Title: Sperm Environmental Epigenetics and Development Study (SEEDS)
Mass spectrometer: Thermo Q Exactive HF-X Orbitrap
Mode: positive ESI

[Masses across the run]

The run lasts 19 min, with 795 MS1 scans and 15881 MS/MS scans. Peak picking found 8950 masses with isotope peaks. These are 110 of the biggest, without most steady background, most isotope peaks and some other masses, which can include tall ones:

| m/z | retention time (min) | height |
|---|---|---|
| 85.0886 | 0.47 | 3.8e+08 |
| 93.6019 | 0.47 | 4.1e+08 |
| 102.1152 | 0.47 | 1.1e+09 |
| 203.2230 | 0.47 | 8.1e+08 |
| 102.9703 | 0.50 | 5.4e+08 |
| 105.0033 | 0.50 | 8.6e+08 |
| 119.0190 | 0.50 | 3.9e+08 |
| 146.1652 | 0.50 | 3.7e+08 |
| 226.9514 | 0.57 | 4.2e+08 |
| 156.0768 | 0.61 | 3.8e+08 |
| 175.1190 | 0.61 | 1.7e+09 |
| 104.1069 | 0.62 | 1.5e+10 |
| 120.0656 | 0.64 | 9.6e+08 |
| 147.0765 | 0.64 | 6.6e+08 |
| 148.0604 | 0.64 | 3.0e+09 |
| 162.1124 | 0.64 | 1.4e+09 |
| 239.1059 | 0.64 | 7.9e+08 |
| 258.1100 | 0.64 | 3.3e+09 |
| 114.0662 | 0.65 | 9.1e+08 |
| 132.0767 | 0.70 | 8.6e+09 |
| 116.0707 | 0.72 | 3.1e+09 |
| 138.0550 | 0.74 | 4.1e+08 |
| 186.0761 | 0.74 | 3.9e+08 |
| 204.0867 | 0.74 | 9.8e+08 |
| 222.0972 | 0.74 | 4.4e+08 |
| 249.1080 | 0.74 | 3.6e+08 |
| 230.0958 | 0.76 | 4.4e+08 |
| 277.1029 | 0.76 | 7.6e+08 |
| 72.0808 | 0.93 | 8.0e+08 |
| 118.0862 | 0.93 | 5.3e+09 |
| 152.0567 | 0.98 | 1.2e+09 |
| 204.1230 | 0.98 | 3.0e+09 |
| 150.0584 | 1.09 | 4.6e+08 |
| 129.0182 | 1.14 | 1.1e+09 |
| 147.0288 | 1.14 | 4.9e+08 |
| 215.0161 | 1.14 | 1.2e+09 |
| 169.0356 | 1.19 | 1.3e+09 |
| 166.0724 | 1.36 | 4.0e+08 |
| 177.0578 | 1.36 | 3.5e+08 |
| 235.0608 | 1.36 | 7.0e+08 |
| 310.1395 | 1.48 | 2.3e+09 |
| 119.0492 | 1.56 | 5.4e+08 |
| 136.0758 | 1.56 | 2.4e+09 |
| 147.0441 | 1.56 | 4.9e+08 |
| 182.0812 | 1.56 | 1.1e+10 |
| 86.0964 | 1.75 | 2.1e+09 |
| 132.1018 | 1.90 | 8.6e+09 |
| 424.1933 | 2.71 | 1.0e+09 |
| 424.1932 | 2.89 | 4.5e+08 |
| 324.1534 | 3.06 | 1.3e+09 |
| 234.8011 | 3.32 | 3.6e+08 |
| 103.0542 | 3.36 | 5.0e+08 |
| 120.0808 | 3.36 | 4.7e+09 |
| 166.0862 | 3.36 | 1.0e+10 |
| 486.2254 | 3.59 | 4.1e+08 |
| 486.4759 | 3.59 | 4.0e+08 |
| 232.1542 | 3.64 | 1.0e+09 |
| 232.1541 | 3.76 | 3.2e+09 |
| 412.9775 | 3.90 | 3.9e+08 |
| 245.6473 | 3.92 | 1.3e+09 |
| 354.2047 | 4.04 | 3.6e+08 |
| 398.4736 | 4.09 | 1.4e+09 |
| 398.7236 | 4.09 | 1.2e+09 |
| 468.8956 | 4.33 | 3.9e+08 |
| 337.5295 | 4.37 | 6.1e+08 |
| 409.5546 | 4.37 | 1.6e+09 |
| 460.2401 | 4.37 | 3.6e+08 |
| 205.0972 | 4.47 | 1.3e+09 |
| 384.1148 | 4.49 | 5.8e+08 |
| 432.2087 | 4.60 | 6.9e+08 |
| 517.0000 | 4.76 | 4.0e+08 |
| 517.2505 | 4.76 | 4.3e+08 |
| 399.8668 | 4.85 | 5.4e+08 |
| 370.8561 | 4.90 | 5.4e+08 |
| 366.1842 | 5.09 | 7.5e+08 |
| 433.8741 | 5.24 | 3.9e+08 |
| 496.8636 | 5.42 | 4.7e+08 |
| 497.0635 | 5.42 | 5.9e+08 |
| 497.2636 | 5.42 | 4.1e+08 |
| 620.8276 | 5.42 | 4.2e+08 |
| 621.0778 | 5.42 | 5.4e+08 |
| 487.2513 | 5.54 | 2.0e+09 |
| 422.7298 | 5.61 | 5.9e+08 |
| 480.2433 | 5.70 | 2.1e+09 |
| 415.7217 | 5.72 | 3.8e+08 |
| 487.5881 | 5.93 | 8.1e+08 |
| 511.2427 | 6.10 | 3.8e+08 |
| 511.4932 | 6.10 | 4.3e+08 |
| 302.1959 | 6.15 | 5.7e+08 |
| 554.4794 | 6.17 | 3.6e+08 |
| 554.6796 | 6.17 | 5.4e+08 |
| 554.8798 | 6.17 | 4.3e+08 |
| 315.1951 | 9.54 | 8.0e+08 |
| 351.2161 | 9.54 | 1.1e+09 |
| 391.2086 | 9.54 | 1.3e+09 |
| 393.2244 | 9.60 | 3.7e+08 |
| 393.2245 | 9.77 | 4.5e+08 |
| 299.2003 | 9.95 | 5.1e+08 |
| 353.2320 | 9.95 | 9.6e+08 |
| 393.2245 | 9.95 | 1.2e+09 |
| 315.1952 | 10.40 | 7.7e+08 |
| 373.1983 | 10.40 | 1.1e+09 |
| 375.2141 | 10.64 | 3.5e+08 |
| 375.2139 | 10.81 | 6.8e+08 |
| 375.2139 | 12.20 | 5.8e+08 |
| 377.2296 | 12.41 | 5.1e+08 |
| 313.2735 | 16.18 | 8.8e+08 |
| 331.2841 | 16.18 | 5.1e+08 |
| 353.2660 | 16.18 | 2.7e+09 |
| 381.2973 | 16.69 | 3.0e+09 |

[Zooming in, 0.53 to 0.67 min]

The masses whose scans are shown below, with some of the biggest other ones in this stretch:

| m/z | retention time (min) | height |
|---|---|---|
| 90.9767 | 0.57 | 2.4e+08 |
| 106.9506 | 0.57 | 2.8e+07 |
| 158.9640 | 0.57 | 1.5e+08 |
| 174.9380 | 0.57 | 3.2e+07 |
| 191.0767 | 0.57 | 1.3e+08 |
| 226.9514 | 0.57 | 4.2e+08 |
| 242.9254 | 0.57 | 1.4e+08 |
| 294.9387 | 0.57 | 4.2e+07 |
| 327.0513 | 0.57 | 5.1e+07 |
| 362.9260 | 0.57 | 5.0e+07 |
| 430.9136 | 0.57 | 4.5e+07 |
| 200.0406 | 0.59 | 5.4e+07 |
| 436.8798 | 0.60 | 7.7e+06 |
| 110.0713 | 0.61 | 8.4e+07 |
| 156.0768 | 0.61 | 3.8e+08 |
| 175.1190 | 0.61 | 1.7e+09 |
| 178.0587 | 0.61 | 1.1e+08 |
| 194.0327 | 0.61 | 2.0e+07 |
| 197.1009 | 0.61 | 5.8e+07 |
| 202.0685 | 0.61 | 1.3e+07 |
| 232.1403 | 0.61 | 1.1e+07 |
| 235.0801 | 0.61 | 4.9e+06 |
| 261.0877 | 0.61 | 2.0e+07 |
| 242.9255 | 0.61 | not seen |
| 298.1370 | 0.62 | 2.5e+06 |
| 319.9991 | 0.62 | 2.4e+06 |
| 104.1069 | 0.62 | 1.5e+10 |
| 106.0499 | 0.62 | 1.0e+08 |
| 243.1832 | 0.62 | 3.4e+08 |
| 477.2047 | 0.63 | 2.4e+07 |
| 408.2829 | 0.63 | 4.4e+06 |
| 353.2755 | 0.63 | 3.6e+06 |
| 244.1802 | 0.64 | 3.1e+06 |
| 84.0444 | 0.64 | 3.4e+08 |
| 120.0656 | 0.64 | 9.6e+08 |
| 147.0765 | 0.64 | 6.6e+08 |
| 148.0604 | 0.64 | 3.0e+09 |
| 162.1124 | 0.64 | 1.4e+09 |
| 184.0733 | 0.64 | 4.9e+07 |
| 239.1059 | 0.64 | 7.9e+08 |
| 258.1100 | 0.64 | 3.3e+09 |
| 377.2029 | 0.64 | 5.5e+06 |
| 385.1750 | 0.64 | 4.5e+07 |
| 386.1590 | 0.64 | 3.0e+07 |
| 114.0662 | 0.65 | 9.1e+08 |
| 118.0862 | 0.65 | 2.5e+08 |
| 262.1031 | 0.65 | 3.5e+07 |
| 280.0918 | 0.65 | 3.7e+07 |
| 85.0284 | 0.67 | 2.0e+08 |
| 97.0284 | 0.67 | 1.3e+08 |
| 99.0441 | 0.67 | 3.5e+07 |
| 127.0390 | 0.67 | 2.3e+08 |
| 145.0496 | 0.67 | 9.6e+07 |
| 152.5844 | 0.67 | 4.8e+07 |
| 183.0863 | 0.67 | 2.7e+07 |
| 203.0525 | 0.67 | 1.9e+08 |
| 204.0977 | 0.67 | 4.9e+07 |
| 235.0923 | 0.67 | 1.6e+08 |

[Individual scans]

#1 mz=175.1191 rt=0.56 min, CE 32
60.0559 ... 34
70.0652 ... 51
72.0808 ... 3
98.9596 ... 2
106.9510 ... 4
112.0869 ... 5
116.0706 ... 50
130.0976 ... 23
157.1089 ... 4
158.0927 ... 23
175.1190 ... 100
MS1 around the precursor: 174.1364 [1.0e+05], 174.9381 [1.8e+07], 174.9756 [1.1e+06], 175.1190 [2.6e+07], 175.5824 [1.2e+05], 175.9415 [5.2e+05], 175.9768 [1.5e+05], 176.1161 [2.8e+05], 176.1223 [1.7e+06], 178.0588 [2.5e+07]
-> Level 2: Arginine | C6H14N4O2 | [M+H]+ | N=C(N)NCCCC(N)C(=O)O Isomers are not excluded. (Carboxylic acids and derivatives).
Fragment ions: 70.0652 C4H8N+; 72.0808 C4H10N+; 112.0869 C5H10N3+ (CH5NO2 lost); 116.0706 C5H10NO2+ from *CCCC(N)C(=O)O; 130.0976 C5H12N3O+ (CH3NO lost); 157.1089 C6H13N4O+ (H2O lost); 158.0927 C6H12N3O2+ (NH3 lost); 175.1190 C6H15N4O2+ (precursor)

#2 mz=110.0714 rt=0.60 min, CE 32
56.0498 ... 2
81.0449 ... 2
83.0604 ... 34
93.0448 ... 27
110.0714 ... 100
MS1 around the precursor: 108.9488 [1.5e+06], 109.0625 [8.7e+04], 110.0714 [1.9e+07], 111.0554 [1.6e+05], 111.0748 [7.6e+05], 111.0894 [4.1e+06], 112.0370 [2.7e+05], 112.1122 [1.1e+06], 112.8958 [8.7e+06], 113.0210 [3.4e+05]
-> Ion formula C5H8N3+; adduct and structure open. May be an in-source fragment. Estimated probability 1.00.
Fragment ions: 56.0498 C3H6N+ (C2H2N2 lost); 81.0449 C4H5N2+ (CH3N lost); 83.0604 C4H7N2+ (HCN lost); 93.0448 C5H5N2+ (NH3 lost); 110.0714 C5H8N3+ (precursor)

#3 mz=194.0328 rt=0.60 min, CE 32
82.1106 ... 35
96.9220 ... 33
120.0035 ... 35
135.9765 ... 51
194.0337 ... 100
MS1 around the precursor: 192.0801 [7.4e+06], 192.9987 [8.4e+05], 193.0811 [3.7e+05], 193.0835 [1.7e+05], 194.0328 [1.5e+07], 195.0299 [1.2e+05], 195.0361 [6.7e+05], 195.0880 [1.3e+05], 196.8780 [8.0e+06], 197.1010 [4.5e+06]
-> Reads as inorganic or metal-containing ion. A better scan would help confirm this. Estimated probability 0.78.

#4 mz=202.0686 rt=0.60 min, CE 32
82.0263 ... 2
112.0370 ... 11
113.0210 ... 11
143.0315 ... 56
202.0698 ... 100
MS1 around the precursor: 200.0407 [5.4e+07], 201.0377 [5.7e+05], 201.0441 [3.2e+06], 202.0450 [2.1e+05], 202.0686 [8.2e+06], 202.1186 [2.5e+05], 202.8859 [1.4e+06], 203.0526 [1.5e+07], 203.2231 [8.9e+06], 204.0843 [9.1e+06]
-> Likely formula C6H13NO5 ([M+Na]+, ion C6H13NNaO5+). Estimated probability 0.99. Likely class: Organooxygen compounds.
Fragment ions: 82.0263 C2H5NNaO+; 112.0370 C3H7NNaO2+ (C3H6O3 lost); 113.0210 C3H6NaO3+ (C3H7NO2 lost); 143.0315 C4H8NaO4+ (C2H5NO lost); 202.0698 C6H13NNaO5+ (precursor)

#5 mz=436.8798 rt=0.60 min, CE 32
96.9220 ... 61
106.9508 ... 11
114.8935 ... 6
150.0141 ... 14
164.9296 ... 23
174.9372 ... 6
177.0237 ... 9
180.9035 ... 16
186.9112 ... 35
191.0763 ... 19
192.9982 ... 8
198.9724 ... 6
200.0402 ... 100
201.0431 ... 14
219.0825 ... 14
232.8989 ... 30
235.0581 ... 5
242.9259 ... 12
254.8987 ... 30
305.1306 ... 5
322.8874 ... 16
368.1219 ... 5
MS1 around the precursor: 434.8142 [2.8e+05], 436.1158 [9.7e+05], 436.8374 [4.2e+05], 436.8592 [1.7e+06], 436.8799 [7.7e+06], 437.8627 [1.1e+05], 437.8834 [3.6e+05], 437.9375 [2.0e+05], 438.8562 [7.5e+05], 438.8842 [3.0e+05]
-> Reads as inorganic or metal-containing ion. Estimated probability 0.80.

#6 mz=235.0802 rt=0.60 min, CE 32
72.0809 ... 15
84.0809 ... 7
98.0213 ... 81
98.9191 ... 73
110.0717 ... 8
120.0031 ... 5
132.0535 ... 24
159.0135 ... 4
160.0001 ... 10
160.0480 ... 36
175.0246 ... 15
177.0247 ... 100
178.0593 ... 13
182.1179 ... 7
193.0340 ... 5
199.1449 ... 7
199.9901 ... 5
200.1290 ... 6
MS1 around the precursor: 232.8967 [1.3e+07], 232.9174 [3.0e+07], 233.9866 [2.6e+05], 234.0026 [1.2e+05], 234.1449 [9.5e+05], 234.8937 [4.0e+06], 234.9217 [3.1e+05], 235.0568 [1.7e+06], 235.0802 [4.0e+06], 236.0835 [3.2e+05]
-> Ion formula C8H12N4NaO3+; adduct and structure open. Estimated probability 0.98. Likely class: Carboxylic acids and derivatives. This ion alone may not settle the call. The spectrum may be mixed.
Fragment ions: 72.0809 C4H10N+; 84.0809 C5H10N+; 98.0213 C2H5NNaO2+; 110.0717 C5H8N3+; 132.0535 C5H7N3Na+; 160.0480 C6H7N3NaO+ (C2H5NO2 lost); 175.0246 C7H6NNaO3+•; 178.0593 C6H9N3NaO2+ (C2H3NO lost); 193.0340 C5H6N4NaO3+ (C3H6 lost)

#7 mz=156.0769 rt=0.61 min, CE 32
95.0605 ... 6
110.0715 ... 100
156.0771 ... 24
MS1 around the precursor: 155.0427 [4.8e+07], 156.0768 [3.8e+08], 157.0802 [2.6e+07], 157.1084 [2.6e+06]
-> Ion formula C6H10N3O2+; adduct and structure open. Estimated probability 1.00. Likely class: Carboxylic acids and derivatives. May be an in-source fragment.
Fragment ions: 95.0605 C5H7N2+ (CH3NO2 lost); 110.0715 C5H8N3+ (CH2O2 lost); 156.0771 C6H10N3O2+ (precursor)

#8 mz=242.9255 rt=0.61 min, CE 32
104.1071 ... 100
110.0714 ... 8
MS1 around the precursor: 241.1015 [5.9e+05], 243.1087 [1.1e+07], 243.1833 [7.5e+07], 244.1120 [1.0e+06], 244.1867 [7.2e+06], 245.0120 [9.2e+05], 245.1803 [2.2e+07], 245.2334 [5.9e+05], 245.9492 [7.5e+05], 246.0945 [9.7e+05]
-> Reads as inorganic or metal-containing ion. A better scan would help confirm this. Estimated probability 0.78.

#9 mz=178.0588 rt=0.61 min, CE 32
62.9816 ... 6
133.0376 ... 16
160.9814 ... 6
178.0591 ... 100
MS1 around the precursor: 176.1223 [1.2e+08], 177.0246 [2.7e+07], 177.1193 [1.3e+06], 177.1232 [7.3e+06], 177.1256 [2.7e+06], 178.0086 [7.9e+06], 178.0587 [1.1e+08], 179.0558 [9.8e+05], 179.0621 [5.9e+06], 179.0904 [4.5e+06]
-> Appears at about the same time as scan 7, and together they fit one molecule, C6H9N3O2, as [M+H]+ there and [M+Na]+ here. [M+Na]+ of C6H9N3O2, probably histidine, NC(Cc1c[nH]cn1)C(=O)O. Estimated probability 0.79. Likely class: Carboxylic acids and derivatives.
Fragment ions: 133.0376 C5H6N2NaO+ (CH3NO lost); 178.0591 C6H9N3NaO2+ (precursor)
Possible structures for C6H9N3O2 [M+Na]+ (probability): histidine, NC(Cc1c[nH]cn1)C(=O)O, p=0.79; NC(Cc1cn2n1C2)C(=O)O, p=0.03; 2-amino-3-(1H-pyrazol-5-yl)propanoic acid, NC(Cc1ccn[nH]1)C(=O)O, p=0.03; not listed, p=0.15

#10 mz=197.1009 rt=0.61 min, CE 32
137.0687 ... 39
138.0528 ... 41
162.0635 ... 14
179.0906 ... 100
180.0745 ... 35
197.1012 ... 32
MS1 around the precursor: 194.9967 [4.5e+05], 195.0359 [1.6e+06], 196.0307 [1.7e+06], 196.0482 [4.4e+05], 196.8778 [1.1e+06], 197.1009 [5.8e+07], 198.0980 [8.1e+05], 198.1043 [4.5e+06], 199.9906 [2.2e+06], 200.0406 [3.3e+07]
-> Appears at about the same time as scan 1, and together they fit one molecule, C6H14N4O2, as [M+H]+ there and [M+Na]+ here. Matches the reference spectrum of Arginine. Formula C6H14N4O2, ion [M+Na]+, structure N=C(N)NCCCC(N)C(=O)O. Regioisomers cannot be ruled out by MS2. Class: Organic acids and derivatives > Carboxylic acids and derivatives.
Fragment ions: 137.0687 C5H10N2NaO+ (CH4N2O lost); 138.0528 C5H9NNaO2+ (CH5N3 lost); 179.0906 C6H12N4NaO+ (H2O lost); 180.0745 C6H11N3NaO2+ (NH3 lost); 197.1012 C6H14N4NaO2+ (precursor)

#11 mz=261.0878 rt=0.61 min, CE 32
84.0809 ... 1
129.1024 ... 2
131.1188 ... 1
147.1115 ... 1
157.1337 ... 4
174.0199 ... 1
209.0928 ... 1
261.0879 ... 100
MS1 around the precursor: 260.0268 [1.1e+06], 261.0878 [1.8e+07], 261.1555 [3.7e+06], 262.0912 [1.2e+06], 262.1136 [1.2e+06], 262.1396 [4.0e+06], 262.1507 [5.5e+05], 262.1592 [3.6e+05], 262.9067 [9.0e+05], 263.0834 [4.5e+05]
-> Best structure, with high confidence: 4-(2-Hydroxyethyl)-1-piperazineethanesulfonic acid, O=S(=O)(O)CCN1CCN(CCO)CC1 (C8H18N2O4S, [M+Na]+). Estimated probability 0.91. Likely class: Diazinanes.
Fragment ions: 84.0809 C5H10N+; 129.1024 C6H13N2O+ from *N1CCN(CCO)CC1; 131.1188 C6H15N2O+ from *N1CCN(CCO)CC1; 157.1337 C8H17N2O+ from *CCN1CCN(CCO)CC1; 174.0199 C4H9NNaO3S+ (C4H9NO lost); 261.0879 C8H18N2NaO4S+ (precursor)
Possible structures for C8H18N2O4S [M+Na]+ (probability): 4-(2-Hydroxyethyl)-1-piperazineethanesulfonic acid, O=S(=O)(O)CCN1CCN(CCO)CC1, p=0.91; not listed, p=0.09

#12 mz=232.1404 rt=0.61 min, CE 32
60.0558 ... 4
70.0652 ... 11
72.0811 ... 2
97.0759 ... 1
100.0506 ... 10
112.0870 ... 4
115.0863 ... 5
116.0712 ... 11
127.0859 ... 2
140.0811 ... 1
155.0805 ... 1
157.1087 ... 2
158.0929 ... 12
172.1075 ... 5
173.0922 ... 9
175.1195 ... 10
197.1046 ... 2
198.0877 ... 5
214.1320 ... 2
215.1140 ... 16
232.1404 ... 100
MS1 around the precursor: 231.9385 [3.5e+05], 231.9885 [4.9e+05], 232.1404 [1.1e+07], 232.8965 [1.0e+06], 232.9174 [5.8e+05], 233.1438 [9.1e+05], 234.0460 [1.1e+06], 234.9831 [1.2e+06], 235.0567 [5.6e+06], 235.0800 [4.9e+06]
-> Tentatively Gly-Arg, N=C(N)NCCCC(NC(=O)CN)C(=O)O or a related isomer (C8H17N5O3, [M+H]+). Estimated probability 0.63. Likely class: Carboxylic acids and derivatives.
Fragment ions: 70.0652 C4H8N+; 72.0811 C4H10N+; 97.0759 C5H9N2+; 100.0506 C3H6N3O+; 112.0870 C5H10N3+; 115.0863 C5H11N2O+; 116.0712 C5H10NO2+; 127.0859 C6H11N2O+; 140.0811 C6H10N3O+ (C2H8N2O2 lost); 157.1087 C6H13N4O+ (C2H5NO2 lost); 158.0929 C6H12N3O2+ (C2H6N2O lost); 172.1075 C7H14N3O2+ (CH4N2O lost); 173.0922 C7H13N2O3+ (CH5N3 lost); 175.1195 C6H15N4O2+ (C2H3NO lost); 215.1140 C8H15N4O3+ (NH3 lost); 232.1404 C8H18N5O3+ (precursor)

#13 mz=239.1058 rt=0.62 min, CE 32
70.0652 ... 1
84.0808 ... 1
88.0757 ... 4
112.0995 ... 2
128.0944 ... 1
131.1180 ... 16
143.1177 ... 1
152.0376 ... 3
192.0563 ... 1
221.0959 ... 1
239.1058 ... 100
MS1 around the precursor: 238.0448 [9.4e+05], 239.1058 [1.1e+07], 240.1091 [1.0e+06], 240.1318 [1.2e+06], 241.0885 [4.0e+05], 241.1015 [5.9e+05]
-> Level 2: 4-(2-Hydroxyethyl)-1-piperazineethanesulfonic acid | C8H18N2O4S | [M+H]+ | O=S(=O)([O-])CCN1CC[NH+](CCO)CC1. Compound class: Organoheterocyclic compounds > Diazinanes.
Fragment ions: 70.0652 C4H8N+; 84.0808 C5H10N+; 88.0757 C4H10NO+; 131.1180 C6H15N2O+; 143.1177 C7H15N2O+ (CH4O3S lost); 152.0376 C4H10NO3S+ (C4H9NO lost); 221.0959 C8H17N2O3S+ (H2O lost); 239.1058 C8H19N2O4S+ (precursor)

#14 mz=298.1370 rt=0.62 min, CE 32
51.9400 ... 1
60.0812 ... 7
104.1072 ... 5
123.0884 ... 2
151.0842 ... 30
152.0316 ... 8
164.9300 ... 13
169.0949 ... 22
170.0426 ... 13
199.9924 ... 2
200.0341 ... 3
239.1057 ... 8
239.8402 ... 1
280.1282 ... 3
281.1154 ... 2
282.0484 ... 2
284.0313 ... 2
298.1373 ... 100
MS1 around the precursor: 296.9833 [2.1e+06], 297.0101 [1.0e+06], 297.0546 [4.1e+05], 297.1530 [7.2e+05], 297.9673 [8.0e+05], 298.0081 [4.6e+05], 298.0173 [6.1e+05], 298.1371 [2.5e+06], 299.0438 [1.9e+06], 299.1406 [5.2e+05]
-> Likely formula C11H21N3O5 ([M+Na]+, ion C11H21N3NaO5+). Estimated probability 0.93. Likely class: Carboxylic acids and derivatives. This ion alone may not settle the call.
Fragment ions: 60.0812 C3H10N+; 104.1072 C5H14NO+; 123.0884 C5H12N2Na+; 151.0842 C6H12N2NaO+; 152.0316 C5H7NNaO3+; 169.0949 C6H14N2NaO2+; 170.0426 C5H9NNaO4+; 298.1373 C11H21N3NaO5+ (precursor)

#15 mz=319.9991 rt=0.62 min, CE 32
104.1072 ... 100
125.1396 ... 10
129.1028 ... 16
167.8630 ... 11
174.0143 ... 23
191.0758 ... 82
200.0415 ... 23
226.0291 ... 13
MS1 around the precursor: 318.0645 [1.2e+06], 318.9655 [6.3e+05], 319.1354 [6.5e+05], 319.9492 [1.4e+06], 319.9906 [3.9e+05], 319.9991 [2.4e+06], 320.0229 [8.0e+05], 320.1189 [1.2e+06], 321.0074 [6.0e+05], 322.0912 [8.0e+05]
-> By mass alone: 104.1072 C5H14NO+. Formula: undetermined. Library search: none. The spectrum may be mixed.

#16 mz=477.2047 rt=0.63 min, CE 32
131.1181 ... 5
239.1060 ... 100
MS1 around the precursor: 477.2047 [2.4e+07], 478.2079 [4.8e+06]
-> Ion formula C16H37N4O8S2+; adduct and structure open. Estimated probability 0.95. Likely class: Diazinanes.
Fragment ions: 131.1181 C6H15N2O+

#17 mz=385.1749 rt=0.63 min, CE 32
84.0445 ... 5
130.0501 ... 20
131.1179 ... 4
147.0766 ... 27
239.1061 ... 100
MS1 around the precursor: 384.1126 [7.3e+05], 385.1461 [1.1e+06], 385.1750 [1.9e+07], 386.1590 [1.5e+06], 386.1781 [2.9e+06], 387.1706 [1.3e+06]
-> By mass alone: 147.0766 C5H11N2O3+, 130.0501 C5H8NO3+. Ranked ion formulas (unconfirmed): C15H26N6O4P+, score 0.24. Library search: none.

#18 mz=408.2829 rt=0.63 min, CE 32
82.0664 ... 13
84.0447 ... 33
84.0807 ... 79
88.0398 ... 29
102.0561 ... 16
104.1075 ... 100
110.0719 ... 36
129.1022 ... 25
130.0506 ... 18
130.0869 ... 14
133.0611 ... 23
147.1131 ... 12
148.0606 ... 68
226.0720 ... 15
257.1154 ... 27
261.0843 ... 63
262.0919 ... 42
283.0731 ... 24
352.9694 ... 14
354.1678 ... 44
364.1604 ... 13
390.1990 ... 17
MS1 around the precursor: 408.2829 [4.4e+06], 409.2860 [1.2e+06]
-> By mass alone: 148.0606 C5H10NO4+, 147.1131 C6H15N2O2+, 130.0869 C6H12NO2+, 129.1022 C6H13N2O+, 104.1075 C5H14NO+, 88.0398 C3H6NO2+, 84.0807 C5H10N+, 84.0447 C4H6NO+. Formula: undetermined. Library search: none.

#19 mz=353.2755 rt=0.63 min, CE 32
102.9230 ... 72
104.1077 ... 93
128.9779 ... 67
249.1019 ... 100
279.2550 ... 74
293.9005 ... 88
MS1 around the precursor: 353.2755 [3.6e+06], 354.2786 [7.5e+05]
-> Tentative composition C15H37N4O5+. This ion alone may not settle the call. Much of the strong signal is not assigned to this ion.

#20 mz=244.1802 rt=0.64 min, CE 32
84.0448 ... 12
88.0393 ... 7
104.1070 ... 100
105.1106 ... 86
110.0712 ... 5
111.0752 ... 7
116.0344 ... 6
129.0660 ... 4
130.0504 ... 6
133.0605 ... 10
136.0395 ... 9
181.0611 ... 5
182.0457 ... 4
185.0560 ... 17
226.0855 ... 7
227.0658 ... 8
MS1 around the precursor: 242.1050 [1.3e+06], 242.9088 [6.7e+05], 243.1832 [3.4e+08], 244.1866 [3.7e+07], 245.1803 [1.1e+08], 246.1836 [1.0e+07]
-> By mass alone: 110.0712 C5H8N3+. Formula: undetermined. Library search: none. The spectrum may be mixed.

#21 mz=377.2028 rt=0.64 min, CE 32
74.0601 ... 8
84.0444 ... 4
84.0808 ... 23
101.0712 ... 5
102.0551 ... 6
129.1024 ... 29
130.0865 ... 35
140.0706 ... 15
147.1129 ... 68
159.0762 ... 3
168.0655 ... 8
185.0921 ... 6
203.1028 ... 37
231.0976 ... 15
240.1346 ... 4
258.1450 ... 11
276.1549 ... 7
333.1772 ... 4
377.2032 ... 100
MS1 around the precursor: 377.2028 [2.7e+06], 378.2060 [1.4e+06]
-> By mass alone: 168.0655 C8H10NO3+, 147.1129 C6H15N2O2+, 140.0706 C7H10NO2+, 130.0865 C6H12NO2+, 129.1024 C6H13N2O+, 102.0551 C4H8NO2+, 101.0712 C4H9N2O+, 84.0808 C5H10N+, 84.0444 C4H6NO+, 74.0601 C3H8NO+. Formula: undetermined. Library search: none.

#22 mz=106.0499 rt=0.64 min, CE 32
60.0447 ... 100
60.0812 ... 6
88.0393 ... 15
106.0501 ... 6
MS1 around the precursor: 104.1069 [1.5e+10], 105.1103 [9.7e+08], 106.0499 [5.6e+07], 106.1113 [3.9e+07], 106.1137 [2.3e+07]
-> Ion formula C3H8NO3+; adduct and structure open. Estimated probability 1.00. Likely class: Carboxylic acids and derivatives. May be an in-source fragment.
Fragment ions: 60.0447 C2H6NO+ (CH2O2 lost); 88.0393 C3H6NO2+ (H2O lost); 106.0501 C3H8NO3+ (precursor)

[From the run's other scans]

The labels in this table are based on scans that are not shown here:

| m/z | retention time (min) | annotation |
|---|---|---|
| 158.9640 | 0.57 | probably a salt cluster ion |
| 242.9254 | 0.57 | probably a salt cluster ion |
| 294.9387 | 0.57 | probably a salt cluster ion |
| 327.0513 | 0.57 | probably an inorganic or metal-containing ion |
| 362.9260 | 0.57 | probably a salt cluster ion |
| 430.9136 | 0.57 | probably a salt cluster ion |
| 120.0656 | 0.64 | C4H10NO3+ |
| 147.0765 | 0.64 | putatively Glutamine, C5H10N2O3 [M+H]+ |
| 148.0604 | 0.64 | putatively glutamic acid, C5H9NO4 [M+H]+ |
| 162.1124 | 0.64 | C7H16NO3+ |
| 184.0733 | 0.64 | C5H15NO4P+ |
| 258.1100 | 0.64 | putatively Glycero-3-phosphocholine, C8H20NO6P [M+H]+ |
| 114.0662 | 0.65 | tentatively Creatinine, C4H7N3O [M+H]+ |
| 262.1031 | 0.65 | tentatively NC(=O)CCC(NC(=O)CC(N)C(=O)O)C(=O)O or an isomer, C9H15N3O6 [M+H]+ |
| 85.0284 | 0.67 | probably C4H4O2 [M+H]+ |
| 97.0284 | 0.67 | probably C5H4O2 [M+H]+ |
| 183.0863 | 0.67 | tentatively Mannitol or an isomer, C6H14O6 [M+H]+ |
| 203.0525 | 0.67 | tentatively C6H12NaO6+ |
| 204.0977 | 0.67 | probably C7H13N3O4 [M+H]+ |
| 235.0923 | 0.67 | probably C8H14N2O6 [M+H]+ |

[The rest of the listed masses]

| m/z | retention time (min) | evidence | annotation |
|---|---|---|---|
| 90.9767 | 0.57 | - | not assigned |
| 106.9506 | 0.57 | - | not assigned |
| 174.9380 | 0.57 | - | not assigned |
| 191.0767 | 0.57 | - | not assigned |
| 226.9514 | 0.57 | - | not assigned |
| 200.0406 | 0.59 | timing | probably [M+2Na-H]+ of the molecule that gives 178.0587 (likely histidine) |
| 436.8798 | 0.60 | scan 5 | probably an inorganic or metal-containing ion |
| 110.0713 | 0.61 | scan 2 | C5H8N3+ |
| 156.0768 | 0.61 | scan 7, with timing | probably [M+H]+ of the molecule that gives 178.0587 (likely histidine) |
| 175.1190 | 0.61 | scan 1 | putatively Arginine, C6H14N4O2 [M+H]+ |
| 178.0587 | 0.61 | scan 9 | likely histidine, C6H9N3O2 [M+Na]+ |
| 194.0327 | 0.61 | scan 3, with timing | probably [M+K]+ of the molecule that gives 178.0587 (likely histidine) |
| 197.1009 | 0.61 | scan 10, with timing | probably [M+Na]+ of the molecule that gives 175.1190 (putatively Arginine) |
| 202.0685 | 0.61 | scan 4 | probably C6H13NO5 [M+Na]+ |
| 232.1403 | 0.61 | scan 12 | tentatively Gly-Arg or an isomer, C8H17N5O3 [M+H]+ |
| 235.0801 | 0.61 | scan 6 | probably C8H12N4NaO3+ (the spectrum may be mixed) |
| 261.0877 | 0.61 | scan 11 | 4-(2-Hydroxyethyl)-1-piperazineethanesulfonic acid, C8H18N2O4S [M+Na]+, usually a lab contaminant |
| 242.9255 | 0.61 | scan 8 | probably an inorganic or metal-containing ion (not in the survey scan, so doubtful) |
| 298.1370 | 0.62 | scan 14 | probably C11H21N3O5 [M+Na]+ |
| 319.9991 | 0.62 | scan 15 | not assigned |
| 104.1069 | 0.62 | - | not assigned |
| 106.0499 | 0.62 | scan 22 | C3H8NO3+ |
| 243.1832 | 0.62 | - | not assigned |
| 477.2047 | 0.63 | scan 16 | C16H37N4O8S2+ |
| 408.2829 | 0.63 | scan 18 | not assigned |
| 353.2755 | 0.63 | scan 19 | tentatively C15H37N4O5+ (the spectrum may be mixed) |
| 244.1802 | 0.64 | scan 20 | not assigned |
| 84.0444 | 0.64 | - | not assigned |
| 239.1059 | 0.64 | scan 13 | putatively 4-(2-Hydroxyethyl)-1-piperazineethanesulfonic acid, C8H18N2O4S [M+H]+, usually a lab contaminant |
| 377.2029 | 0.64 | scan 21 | not assigned |
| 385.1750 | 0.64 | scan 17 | not assigned |
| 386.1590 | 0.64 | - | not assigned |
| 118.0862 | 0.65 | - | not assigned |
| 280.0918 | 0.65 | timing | probably [M+Na]+ of the molecule that gives 258.1100 (putatively Glycero-3-phosphocholine) |
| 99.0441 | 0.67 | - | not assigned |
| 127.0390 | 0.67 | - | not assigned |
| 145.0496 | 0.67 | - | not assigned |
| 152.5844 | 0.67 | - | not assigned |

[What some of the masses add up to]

- At 0.61 min, 2 masses probably come from one molecule, putatively Arginine (C6H14N4O2): 175.1190 [M+H]+ and 197.1009 [M+Na]+.
- At 0.61 min, 4 masses probably come from one molecule, likely histidine (C6H9N3O2): 178.0587 [M+Na]+, 156.0768 [M+H]+, 194.0327 [M+K]+ and 200.0406 [M+2Na-H]+.
- At 0.64 min, 2 masses probably come from one molecule, putatively Glycero-3-phosphocholine (C8H20NO6P): 258.1100 [M+H]+ and 280.0918 [M+Na]+.